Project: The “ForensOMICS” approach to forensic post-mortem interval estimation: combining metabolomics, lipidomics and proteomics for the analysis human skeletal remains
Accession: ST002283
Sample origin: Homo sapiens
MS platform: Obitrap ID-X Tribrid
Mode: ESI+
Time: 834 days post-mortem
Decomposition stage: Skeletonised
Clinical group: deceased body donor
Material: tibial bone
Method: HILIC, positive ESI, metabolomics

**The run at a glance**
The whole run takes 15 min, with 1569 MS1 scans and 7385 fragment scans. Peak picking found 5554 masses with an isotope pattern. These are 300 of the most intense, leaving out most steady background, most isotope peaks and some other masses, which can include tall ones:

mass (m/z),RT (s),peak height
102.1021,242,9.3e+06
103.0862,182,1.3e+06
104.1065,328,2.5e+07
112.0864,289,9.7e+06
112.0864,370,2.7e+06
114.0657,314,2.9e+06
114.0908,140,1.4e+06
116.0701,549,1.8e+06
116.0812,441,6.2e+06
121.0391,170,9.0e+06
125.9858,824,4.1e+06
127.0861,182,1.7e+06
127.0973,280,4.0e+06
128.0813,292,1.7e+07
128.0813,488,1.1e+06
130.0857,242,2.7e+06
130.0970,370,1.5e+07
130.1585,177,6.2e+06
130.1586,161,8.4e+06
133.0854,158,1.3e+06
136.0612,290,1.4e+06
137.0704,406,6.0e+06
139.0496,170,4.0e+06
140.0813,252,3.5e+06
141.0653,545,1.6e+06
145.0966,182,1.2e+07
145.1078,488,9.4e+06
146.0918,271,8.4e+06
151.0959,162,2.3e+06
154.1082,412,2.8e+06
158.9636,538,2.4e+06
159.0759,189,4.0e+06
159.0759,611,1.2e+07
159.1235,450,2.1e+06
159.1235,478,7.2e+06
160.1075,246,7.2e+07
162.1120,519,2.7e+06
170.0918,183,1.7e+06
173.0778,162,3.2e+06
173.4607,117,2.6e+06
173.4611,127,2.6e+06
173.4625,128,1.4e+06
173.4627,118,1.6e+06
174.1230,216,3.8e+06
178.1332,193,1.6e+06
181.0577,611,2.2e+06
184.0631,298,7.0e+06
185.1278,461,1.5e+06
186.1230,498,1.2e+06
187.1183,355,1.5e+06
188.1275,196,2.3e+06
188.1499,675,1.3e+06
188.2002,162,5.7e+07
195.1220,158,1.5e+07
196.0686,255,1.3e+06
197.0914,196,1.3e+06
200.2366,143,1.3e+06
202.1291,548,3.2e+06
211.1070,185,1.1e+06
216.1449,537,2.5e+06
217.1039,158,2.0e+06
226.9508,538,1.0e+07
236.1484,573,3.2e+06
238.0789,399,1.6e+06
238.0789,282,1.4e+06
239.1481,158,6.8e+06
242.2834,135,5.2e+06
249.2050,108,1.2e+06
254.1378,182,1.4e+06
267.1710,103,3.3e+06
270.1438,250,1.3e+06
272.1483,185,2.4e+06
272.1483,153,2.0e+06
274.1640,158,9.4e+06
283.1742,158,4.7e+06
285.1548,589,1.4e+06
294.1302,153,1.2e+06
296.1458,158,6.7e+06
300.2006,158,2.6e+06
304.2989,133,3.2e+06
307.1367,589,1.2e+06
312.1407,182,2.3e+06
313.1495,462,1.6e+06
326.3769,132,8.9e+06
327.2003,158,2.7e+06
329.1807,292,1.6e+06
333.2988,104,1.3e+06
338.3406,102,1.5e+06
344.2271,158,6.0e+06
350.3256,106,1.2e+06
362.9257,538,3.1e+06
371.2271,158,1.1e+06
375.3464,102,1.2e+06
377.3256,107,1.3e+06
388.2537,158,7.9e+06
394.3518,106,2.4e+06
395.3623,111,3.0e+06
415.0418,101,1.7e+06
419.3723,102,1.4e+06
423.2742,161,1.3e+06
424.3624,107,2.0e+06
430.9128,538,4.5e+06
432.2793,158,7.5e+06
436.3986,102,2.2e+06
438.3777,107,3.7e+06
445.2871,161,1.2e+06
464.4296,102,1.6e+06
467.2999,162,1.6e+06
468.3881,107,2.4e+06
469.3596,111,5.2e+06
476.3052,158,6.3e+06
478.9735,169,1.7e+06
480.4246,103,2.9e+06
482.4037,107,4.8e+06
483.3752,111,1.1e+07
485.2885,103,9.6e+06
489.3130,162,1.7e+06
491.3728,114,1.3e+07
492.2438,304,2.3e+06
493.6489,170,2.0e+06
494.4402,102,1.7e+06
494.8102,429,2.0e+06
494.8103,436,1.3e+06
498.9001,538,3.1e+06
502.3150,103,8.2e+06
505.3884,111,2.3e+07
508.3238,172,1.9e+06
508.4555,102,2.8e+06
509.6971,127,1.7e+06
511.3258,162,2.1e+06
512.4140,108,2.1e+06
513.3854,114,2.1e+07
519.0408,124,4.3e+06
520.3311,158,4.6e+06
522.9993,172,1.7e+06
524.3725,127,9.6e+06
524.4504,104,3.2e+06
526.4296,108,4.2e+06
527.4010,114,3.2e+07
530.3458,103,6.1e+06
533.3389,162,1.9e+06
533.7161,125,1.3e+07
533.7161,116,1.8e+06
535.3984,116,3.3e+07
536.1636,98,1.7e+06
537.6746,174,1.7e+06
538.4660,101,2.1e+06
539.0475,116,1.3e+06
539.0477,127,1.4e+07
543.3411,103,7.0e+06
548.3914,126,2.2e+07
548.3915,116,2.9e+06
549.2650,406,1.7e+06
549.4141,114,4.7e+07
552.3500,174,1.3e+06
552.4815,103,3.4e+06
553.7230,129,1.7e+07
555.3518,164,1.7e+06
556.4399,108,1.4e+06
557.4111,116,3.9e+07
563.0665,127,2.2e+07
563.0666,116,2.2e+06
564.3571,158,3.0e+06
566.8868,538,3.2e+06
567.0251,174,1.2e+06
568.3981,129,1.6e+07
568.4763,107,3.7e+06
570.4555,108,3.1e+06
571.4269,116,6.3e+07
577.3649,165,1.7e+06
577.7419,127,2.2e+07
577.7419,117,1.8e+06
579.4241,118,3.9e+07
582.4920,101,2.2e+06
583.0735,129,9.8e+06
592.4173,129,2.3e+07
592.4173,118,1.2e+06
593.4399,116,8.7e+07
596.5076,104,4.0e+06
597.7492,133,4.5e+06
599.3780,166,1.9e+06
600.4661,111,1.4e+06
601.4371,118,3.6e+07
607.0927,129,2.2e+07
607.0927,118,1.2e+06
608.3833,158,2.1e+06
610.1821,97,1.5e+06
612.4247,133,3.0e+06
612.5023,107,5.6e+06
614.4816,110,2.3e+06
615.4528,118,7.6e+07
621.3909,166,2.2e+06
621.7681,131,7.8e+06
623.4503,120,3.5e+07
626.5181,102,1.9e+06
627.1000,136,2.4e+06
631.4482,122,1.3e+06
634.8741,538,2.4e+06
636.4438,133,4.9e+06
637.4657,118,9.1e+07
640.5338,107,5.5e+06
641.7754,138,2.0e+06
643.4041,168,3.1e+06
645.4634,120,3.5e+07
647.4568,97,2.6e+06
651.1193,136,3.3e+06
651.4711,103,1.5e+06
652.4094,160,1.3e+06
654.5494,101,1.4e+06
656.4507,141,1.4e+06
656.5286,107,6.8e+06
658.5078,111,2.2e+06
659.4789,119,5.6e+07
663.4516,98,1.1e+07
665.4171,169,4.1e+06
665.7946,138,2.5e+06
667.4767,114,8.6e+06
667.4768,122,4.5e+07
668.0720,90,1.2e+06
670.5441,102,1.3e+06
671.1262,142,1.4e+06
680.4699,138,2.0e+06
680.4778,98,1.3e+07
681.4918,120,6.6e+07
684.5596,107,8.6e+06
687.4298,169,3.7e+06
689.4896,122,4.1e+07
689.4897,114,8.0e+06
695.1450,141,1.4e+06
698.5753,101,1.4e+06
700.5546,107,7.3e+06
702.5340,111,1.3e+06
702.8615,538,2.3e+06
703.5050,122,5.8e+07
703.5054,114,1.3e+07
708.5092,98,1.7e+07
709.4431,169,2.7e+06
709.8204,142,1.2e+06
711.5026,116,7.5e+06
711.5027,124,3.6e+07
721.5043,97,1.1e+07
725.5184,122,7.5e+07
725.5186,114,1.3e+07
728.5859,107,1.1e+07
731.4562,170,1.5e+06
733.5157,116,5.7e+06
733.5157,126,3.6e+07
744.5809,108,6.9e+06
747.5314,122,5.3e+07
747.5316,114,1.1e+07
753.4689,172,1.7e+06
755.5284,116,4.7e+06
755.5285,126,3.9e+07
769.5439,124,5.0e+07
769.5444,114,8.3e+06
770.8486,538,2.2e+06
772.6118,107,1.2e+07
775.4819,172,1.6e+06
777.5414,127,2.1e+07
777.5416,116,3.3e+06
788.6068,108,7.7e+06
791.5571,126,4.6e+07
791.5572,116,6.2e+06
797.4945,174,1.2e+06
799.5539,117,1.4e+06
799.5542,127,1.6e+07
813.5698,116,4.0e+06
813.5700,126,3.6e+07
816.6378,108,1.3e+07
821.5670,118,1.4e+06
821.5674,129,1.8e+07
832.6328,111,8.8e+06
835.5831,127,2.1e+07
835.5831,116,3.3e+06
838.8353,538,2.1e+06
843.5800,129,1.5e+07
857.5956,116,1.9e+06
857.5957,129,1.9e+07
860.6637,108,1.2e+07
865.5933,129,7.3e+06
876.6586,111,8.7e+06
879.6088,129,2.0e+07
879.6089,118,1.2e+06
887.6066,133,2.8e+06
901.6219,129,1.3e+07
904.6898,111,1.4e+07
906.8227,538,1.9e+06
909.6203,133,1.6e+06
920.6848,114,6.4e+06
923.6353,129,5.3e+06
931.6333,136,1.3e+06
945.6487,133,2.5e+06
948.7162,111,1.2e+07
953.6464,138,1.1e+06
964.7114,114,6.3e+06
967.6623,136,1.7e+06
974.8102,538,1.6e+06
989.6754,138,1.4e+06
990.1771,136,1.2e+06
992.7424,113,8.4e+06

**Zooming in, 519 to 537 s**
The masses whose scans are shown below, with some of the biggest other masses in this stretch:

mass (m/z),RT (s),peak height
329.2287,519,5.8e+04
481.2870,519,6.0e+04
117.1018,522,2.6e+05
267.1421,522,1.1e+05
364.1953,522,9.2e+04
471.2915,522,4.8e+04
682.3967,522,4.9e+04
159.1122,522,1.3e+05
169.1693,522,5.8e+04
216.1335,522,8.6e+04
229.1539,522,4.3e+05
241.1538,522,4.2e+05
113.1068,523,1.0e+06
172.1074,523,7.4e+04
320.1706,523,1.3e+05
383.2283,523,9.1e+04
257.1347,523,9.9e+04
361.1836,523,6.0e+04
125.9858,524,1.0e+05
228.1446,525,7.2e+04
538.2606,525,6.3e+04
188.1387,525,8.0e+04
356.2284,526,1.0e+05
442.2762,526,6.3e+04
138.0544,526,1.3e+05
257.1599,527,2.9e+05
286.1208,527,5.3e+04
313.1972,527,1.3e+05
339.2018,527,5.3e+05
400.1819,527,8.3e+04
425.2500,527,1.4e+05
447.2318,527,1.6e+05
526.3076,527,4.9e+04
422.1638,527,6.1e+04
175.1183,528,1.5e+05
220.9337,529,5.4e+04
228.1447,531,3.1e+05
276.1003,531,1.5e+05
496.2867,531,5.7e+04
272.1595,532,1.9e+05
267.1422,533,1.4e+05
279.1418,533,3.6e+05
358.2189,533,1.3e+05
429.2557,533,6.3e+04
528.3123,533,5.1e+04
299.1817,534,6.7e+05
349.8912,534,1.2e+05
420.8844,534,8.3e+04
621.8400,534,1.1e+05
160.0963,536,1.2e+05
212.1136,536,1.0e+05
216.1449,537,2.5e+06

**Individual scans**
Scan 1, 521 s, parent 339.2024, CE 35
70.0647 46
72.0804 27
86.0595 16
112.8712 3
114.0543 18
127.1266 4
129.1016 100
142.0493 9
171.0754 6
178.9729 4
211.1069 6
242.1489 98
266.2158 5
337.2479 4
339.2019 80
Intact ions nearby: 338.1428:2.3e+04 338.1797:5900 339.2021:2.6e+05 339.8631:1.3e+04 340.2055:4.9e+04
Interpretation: Likely formula C16H26N4O4 ([M+H]+, ion C16H27N4O4+). Likely class: Carboxylic acids and derivatives.
Fragment ions: 70.0647 = C4H8N+; 72.0804 = C4H10N+; 86.0595 = C4H8NO+; 114.0543 = C5H8NO2+; 129.1016 = C6H13N2O+; 142.0493 = C6H8NO3+; 171.0754 = C7H11N2O3+; 211.1069 = C10H15N2O3+; 242.1489 = C11H20N3O3+ loss of C5H7NO; 339.2019 = C16H27N4O4+ (precursor)

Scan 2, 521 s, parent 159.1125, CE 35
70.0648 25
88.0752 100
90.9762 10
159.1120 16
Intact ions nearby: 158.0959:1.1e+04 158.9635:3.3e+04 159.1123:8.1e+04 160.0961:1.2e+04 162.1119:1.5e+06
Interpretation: Likely formula C7H14N2O2 ([M+H]+, ion C7H15N2O2+).
Fragment ions: 70.0648 = C4H8N+ loss of C3H7NO2; 88.0752 = C4H10NO+ loss of C3H5NO; 159.1120 = C7H15N2O2+ (precursor)

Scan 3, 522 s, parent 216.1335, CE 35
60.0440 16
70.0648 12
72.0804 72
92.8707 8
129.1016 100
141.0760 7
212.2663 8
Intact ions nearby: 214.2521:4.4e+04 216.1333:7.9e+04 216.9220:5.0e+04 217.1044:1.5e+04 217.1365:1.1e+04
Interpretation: Likely formula C9H17N3O3 ([M+H]+, ion C9H18N3O3+). Likely class: Carboxylic acids and derivatives.
Fragment ions: 60.0440 = C2H6NO+; 70.0648 = C4H8N+; 72.0804 = C4H10N+; 129.1016 = C6H13N2O+ loss of C3H5NO2

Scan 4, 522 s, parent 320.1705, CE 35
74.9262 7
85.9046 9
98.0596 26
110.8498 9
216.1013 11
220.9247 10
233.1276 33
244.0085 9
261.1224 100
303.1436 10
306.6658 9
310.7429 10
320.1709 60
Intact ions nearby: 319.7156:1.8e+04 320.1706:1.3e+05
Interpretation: Likely formula C15H21N5O3 ([M+H]+, ion C15H22N5O3+).
Chance of each structure for C15H21N5O3 [M+H]+: N=C(N)NCCCC1NC(=O)C(Cc2ccc(O)cc2)NC1=O, p=48%; other, p=52%
Fragment ions: 98.0596 = C5H8NO+; 216.1013 = C13H14NO2+; 233.1276 = C13H17N2O2+ loss of C2H5N3O; 261.1224 = C14H17N2O3+ loss of CH5N3; 303.1436 = C15H19N4O3+ loss of NH3; 320.1709 = C15H22N5O3+ (precursor)

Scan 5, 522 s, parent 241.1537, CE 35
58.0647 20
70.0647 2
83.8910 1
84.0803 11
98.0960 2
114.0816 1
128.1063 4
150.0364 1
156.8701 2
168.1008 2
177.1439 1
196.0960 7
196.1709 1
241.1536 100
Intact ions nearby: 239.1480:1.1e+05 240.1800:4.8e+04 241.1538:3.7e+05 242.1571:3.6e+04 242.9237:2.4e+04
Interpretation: Composition C12H21N2O3+; not identified further.
Fragment ions: 58.0647 = C3H8N+; 70.0647 = C4H8N+; 84.0803 = C5H10N+; 98.0960 = C6H12N+; 128.1063 = C7H14NO+; 168.1008 = C9H14NO2+ loss of C3H7NO; 196.0960 = C10H14NO3+ loss of C2H7N; 241.1536 = C12H21N2O3+ (precursor)

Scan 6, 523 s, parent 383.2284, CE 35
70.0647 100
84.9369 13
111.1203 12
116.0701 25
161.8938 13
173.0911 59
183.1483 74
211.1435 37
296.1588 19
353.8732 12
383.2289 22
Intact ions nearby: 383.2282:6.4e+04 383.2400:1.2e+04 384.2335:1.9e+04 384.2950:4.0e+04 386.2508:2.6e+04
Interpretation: Likely formula C18H30N4O5 ([M+H]+, ion C18H31N4O5+). Likely class: Polypeptides.
Chance of each structure for C18H30N4O5 [M+H]+: CCC(C)C(NC(=O)C1CCCN1)C(=O)NCC(=O)N1CCCC1C(=O)O (in silico), p=7%; CC(C)CC(NC(=O)C1CCCN1)C(=O)NCC(=O)N1CCCC1C(=O)O (in silico), p=6%; other, p=87%
Fragment ions: 70.0647 = C4H8N+; 116.0701 = C5H10NO2+; 173.0911 = C7H13N2O3+; 183.1483 = C10H19N2O+; 211.1435 = C11H19N2O2+; 296.1588 = C14H22N3O4+ loss of C4H9NO; 383.2289 = C18H31N4O5+ (precursor)

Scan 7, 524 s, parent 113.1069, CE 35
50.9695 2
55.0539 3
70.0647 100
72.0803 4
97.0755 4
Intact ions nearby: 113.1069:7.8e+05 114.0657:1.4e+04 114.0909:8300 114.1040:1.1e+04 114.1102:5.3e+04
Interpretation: Likely formula C6H12N2 ([M+H]+, ion C6H13N2+).
Chance of each structure for C6H12N2 [M+H]+: 2,4,5-trimethyl-2,3-dihydro-1H-imidazole, CC1=C(C)NC(C)N1, p=17%; 5,6-dimethyl-1,2,3,6-tetrahydropyrazine, CC1=NCCNC1C, p=3%; other, p=80%
Fragment ions: 70.0647 = C4H8N+ loss of C2H5N; 97.0755 = C5H9N2+ loss of CH4

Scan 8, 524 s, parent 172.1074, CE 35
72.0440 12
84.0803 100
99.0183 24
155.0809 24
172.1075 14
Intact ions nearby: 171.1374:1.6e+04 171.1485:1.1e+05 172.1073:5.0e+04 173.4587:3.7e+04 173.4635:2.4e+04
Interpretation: Likely formula C7H13N3O2 ([M+H]+, ion C7H14N3O2+).
Fragment ions: 72.0440 = C3H6NO+; 84.0803 = C5H10N+ loss of C2H4N2O2; 99.0183 = C3H3N2O2+ loss of C4H11N; 155.0809 = C7H11N2O2+ loss of NH3; 172.1075 = C7H14N3O2+ (precursor)

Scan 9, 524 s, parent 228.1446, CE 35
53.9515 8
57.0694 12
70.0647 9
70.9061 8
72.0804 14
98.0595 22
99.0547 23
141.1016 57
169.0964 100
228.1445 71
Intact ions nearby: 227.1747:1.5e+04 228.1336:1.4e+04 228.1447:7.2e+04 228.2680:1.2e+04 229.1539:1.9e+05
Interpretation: Likely formula C9H17N5O2 ([M+H]+, ion C9H18N5O2+). Likely class: Carboxylic acids and derivatives.
Chance of each structure for C9H17N5O2 [M+H]+: CC1NC(=O)C(CCCNC(=N)N)NC1=O (in silico), p=15%; other, p=85%
Fragment ions: 57.0694 = C4H9+; 70.0647 = C4H8N+; 72.0804 = C4H10N+; 98.0595 = C5H8NO+; 99.0547 = C4H7N2O+; 141.1016 = C7H13N2O+ loss of C2H5N3O; 169.0964 = C8H13N2O2+ loss of CH5N3; 228.1445 = C9H18N5O2+ (precursor)

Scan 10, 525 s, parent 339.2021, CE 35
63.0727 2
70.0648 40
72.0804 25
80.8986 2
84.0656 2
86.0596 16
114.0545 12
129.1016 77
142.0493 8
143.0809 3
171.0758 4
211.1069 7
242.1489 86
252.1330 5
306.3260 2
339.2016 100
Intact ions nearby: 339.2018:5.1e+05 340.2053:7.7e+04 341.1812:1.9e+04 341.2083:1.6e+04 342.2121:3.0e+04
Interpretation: Likely formula C16H26N4O4 ([M+H]+, ion C16H27N4O4+).
Fragment ions: 70.0648 = C4H8N+; 72.0804 = C4H10N+; 86.0596 = C4H8NO+; 114.0545 = C5H8NO2+; 129.1016 = C6H13N2O+; 142.0493 = C6H8NO3+; 171.0758 = C7H11N2O3+; 211.1069 = C10H15N2O3+; 242.1489 = C11H20N3O3+ loss of C5H7NO; 252.1330 = C12H18N3O3+ loss of C4H9NO; 339.2016 = C16H27N4O4+ (precursor)

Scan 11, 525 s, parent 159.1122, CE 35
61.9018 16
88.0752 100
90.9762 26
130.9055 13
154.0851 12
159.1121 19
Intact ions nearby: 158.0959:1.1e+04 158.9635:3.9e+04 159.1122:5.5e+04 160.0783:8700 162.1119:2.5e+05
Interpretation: Likely formula C7H14N2O2 ([M+H]+, ion C7H15N2O2+). Likely class: Carboxylic acids and derivatives.
Chance of each structure for C7H14N2O2 [M+H]+: 2-(methylamino)-1-morpholin-4-ylethanone, CNCC(=O)N1CCOCC1, p=28%; other, p=72%
Fragment ions: 88.0752 = C4H10NO+ loss of C3H5NO; 159.1121 = C7H15N2O2+ (precursor)

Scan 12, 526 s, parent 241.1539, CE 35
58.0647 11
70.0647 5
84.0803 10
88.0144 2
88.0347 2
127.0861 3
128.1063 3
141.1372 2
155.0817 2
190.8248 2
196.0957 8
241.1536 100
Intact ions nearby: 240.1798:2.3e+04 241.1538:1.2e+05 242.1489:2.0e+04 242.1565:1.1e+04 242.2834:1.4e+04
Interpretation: Composition C12H21N2O3+; not identified further.
Fragment ions: 58.0647 = C3H8N+; 70.0647 = C4H8N+; 84.0803 = C5H10N+; 127.0861 = C6H11N2O+; 128.1063 = C7H14NO+; 141.1372 = C8H17N2+; 155.0817 = C7H11N2O2+ loss of C5H10O; 196.0957 = C10H14NO3+ loss of C2H7N; 241.1536 = C12H21N2O3+ (precursor)

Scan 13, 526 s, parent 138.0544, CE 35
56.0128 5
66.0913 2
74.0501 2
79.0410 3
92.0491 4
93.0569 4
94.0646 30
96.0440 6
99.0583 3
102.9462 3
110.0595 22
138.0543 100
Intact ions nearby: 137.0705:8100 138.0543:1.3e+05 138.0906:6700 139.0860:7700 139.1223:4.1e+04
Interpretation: Composition C7H8NO2+; not identified further.
Fragment ions: 56.0128 = C2H2NO+ loss of C5H6O; 92.0491 = C6H6N+ loss of CH2O2; 93.0569 = C6H7N+•; 94.0646 = C6H8N+ loss of CO2; 96.0440 = C5H6NO+ loss of C2H2O; 110.0595 = C6H8NO+ loss of CO; 138.0543 = C7H8NO2+ (precursor)

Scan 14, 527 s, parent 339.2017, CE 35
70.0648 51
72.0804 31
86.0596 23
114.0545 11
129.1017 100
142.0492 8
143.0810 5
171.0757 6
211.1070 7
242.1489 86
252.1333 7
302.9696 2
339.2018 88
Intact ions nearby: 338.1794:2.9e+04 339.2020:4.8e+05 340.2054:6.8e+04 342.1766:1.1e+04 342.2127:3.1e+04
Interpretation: Likely formula C16H26N4O4 ([M+H]+, ion C16H27N4O4+). Likely class: Carboxylic acids and derivatives.
Fragment ions: 70.0648 = C4H8N+; 72.0804 = C4H10N+; 86.0596 = C4H8NO+; 114.0545 = C5H8NO2+; 129.1017 = C6H13N2O+; 142.0492 = C6H8NO3+; 143.0810 = C6H11N2O2+; 171.0757 = C7H11N2O3+; 211.1070 = C10H15N2O3+; 242.1489 = C11H20N3O3+ loss of C5H7NO; 252.1333 = C12H18N3O3+ loss of C4H9NO; 339.2018 = C16H27N4O4+ (precursor)

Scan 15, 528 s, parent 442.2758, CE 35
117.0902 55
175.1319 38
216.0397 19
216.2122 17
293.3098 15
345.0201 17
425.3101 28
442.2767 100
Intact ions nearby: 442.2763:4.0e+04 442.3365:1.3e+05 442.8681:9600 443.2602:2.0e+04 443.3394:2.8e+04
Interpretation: Tentative composition C19H36N7O5+. This ion alone may not settle the call. The spectrum may be mixed.
Fragment ions: 117.0902 = C6H13O2+; 175.1319 = C9H19O3+; 216.0397 = C10H6N3O3+; 442.2767 = C19H36N7O5+ (precursor)

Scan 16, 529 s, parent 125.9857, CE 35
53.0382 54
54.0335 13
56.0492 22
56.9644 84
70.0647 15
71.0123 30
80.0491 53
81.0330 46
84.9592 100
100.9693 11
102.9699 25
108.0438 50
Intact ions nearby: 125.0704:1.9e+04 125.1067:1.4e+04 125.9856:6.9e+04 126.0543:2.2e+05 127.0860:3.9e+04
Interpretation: No confident formula. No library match. The spectrum may be mixed.

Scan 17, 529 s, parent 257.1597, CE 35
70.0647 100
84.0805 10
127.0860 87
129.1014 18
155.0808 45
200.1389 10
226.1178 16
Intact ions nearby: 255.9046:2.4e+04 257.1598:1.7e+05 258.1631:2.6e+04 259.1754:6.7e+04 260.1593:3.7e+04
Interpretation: Likely formula C11H20N4O3 ([M+H]+, ion C11H21N4O3+).
Chance of each structure for C11H20N4O3 [M+H]+: CNC(=O)C(C)NC(=O)C1CCCN1C(=O)CN (in silico), p=10%; other, p=90%
Fragment ions: 70.0647 = C4H8N+; 84.0805 = C5H10N+; 127.0860 = C6H11N2O+; 129.1014 = C6H13N2O+; 155.0808 = C7H11N2O2+; 200.1389 = C9H18N3O2+ loss of C2H3NO; 226.1178 = C10H16N3O3+ loss of CH5N

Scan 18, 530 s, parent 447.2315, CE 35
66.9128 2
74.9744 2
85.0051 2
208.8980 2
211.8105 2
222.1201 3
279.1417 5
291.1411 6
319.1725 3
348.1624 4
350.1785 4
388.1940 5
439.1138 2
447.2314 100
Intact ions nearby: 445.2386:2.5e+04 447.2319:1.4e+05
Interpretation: Likely formula C19H32N6O5 ([M+Na]+, ion C19H32N6NaO5+). This ion alone may not settle the call.
Fragment ions: 222.1201 = C9H17N3NaO2+; 279.1417 = C11H20N4NaO3+; 291.1411 = C12H20N4NaO3+; 319.1725 = C14H24N4NaO3+; 348.1624 = C14H23N5NaO4+ loss of C5H9NO; 350.1785 = C14H25N5NaO4+ loss of C5H7NO; 388.1940 = C17H27N5NaO4+ loss of C2H5NO; 447.2314 = C19H32N6NaO5+ (precursor)

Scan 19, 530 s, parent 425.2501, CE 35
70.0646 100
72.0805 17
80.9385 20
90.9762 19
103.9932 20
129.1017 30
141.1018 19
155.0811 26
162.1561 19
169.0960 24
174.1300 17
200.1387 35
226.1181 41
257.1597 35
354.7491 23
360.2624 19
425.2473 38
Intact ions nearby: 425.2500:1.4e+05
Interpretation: Elutes with scan 18, and together they fit one molecule, C19H32N6O5, as [M+Na]+ there and [M+H]+ here. That would make the ion C19H33N6O5+.
Fragment ions: 70.0646 = C4H8N+; 72.0805 = C4H10N+; 129.1017 = C6H13N2O+; 141.1018 = C7H13N2O+; 155.0811 = C7H11N2O2+; 169.0960 = C8H13N2O2+; 200.1387 = C9H18N3O2+; 226.1181 = C10H16N3O3+; 257.1597 = C11H21N4O3+; 425.2473 = C19H33N6O5+ (precursor)

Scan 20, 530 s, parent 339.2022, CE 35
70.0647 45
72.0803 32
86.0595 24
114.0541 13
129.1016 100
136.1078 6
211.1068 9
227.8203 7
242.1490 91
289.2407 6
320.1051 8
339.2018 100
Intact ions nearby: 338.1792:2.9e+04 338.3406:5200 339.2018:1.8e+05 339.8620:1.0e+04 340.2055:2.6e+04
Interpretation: Likely formula C16H26N4O4 ([M+H]+, ion C16H27N4O4+). Likely class: Carboxylic acids and derivatives.
Fragment ions: 70.0647 = C4H8N+; 72.0803 = C4H10N+; 86.0595 = C4H8NO+; 114.0541 = C5H8NO2+; 129.1016 = C6H13N2O+; 136.1078 = C4H14N3O2+; 211.1068 = C10H15N2O3+; 242.1490 = C11H20N3O3+ loss of C5H7NO; 339.2018 = C16H27N4O4+ (precursor)

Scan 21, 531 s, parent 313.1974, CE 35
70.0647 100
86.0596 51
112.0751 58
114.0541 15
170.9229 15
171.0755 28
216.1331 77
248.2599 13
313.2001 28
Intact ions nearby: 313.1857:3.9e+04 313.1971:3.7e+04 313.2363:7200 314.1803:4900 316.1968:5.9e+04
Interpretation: Likely formula C13H24N6O3 ([M+H]+, ion C13H25N6O3+). Likely class: Carboxylic acids and derivatives. This scan alone may not settle the call. The spectrum may be mixed.
Chance of each structure for C13H24N6O3 [M+H]+: NC(=O)C1CCCN1C(=O)CNC(=O)CCCCN=C(N)N (in silico), p=17%; other, p=83%
Fragment ions: 70.0647 = C4H8N+; 86.0596 = C4H8NO+; 112.0751 = C6H10NO+; 114.0541 = C5H8NO2+; 171.0755 = C7H11N2O3+; 216.1331 = C9H18N3O3+ loss of C4H7N3; 313.2001 = C13H25N6O3+ (precursor)

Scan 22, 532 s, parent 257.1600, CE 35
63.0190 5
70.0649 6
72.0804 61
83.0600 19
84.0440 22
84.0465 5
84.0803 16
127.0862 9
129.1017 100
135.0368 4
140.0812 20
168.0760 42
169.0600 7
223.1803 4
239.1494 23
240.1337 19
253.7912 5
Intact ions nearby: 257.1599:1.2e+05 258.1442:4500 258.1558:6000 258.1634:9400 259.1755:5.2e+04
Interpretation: Composition C11H21N4O3+; not identified further. Likely class: Carboxylic acids and derivatives.
Fragment ions: 70.0649 = C4H8N+; 72.0804 = C4H10N+; 83.0600 = C4H7N2+; 84.0440 = C4H6NO+; 84.0803 = C5H10N+; 127.0862 = C6H11N2O+; 129.1017 = C6H13N2O+; 140.0812 = C6H10N3O+; 168.0760 = C7H10N3O2+ loss of C4H11NO; 169.0600 = C7H9N2O3+ loss of C4H12N2; 239.1494 = C11H19N4O2+ loss of H2O; 240.1337 = C11H18N3O3+ loss of NH3

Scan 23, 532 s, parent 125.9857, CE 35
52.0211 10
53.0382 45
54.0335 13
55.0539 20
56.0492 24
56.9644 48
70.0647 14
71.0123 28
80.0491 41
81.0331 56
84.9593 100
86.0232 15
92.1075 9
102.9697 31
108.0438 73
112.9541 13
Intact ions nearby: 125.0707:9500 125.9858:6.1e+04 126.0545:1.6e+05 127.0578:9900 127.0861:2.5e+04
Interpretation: No confident formula. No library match. The spectrum may be mixed.

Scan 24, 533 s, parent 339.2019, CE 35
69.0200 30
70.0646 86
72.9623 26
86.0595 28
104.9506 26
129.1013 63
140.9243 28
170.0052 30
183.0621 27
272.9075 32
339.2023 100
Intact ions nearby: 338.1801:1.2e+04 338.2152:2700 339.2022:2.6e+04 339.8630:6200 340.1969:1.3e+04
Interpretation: Likely formula C16H26N4O4 ([M+H]+, ion C16H27N4O4+). Likely class: Carboxylic acids and derivatives. This scan alone may not settle the call.
Fragment ions: 70.0646 = C4H8N+; 86.0595 = C4H8NO+; 129.1013 = C6H13N2O+; 170.0052 = C4H2N4O4+•; 183.0621 = C7H9N3O3+•; 339.2023 = C16H27N4O4+ (precursor)

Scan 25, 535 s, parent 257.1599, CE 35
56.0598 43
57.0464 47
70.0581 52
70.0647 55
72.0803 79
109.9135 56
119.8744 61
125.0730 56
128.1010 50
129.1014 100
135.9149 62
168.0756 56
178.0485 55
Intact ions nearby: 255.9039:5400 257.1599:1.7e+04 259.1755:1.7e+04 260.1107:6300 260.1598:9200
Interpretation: Composition C11H21N4O3+; not identified further. This scan alone may not settle the call. Much of the strong signal is not assigned to this ion.

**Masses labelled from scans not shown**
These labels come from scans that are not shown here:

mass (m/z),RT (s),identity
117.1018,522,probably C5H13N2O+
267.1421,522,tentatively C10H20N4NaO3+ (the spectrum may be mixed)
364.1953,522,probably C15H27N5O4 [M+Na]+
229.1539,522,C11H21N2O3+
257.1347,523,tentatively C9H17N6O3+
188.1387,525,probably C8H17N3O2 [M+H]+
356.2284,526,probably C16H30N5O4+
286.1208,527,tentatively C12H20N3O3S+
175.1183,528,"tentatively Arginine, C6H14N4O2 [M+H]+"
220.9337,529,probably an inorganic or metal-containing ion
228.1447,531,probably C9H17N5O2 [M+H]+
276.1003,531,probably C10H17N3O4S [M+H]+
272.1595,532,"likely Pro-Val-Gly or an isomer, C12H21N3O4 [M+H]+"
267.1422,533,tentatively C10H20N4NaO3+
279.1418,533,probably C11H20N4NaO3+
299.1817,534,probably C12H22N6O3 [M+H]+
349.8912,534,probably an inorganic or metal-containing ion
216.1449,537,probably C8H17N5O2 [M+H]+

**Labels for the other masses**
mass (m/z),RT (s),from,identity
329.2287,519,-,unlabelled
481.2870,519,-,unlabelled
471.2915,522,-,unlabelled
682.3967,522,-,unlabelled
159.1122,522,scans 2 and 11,probably C7H14N2O2 [M+H]+
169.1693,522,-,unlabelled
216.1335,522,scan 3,probably C9H17N3O3 [M+H]+
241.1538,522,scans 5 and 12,C12H21N2O3+
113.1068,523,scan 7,probably C6H12N2 [M+H]+
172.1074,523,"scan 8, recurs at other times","probably C7H13N3O2 [M+H]+ (perhaps background, or a peak's tail)"
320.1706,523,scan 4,probably C15H21N5O3 [M+H]+
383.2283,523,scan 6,probably C18H30N4O5 [M+H]+
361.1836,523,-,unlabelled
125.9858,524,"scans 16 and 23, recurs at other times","unlabelled (perhaps background, or a peak's tail)"
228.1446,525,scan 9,probably C9H17N5O2 [M+H]+
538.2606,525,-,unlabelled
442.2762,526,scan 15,tentatively C19H36N7O5+ (the spectrum may be mixed)
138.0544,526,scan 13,C7H8NO2+
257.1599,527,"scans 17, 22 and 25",probably C11H20N4O3 [M+H]+
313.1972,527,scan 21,probably C13H24N6O3 [M+H]+ (the spectrum may be mixed)
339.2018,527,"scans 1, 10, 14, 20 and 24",probably C16H26N4O4 [M+H]+
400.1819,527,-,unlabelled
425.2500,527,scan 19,probably C19H32N6O5 [M+H]+
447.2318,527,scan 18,probably C19H32N6O5 [M+Na]+
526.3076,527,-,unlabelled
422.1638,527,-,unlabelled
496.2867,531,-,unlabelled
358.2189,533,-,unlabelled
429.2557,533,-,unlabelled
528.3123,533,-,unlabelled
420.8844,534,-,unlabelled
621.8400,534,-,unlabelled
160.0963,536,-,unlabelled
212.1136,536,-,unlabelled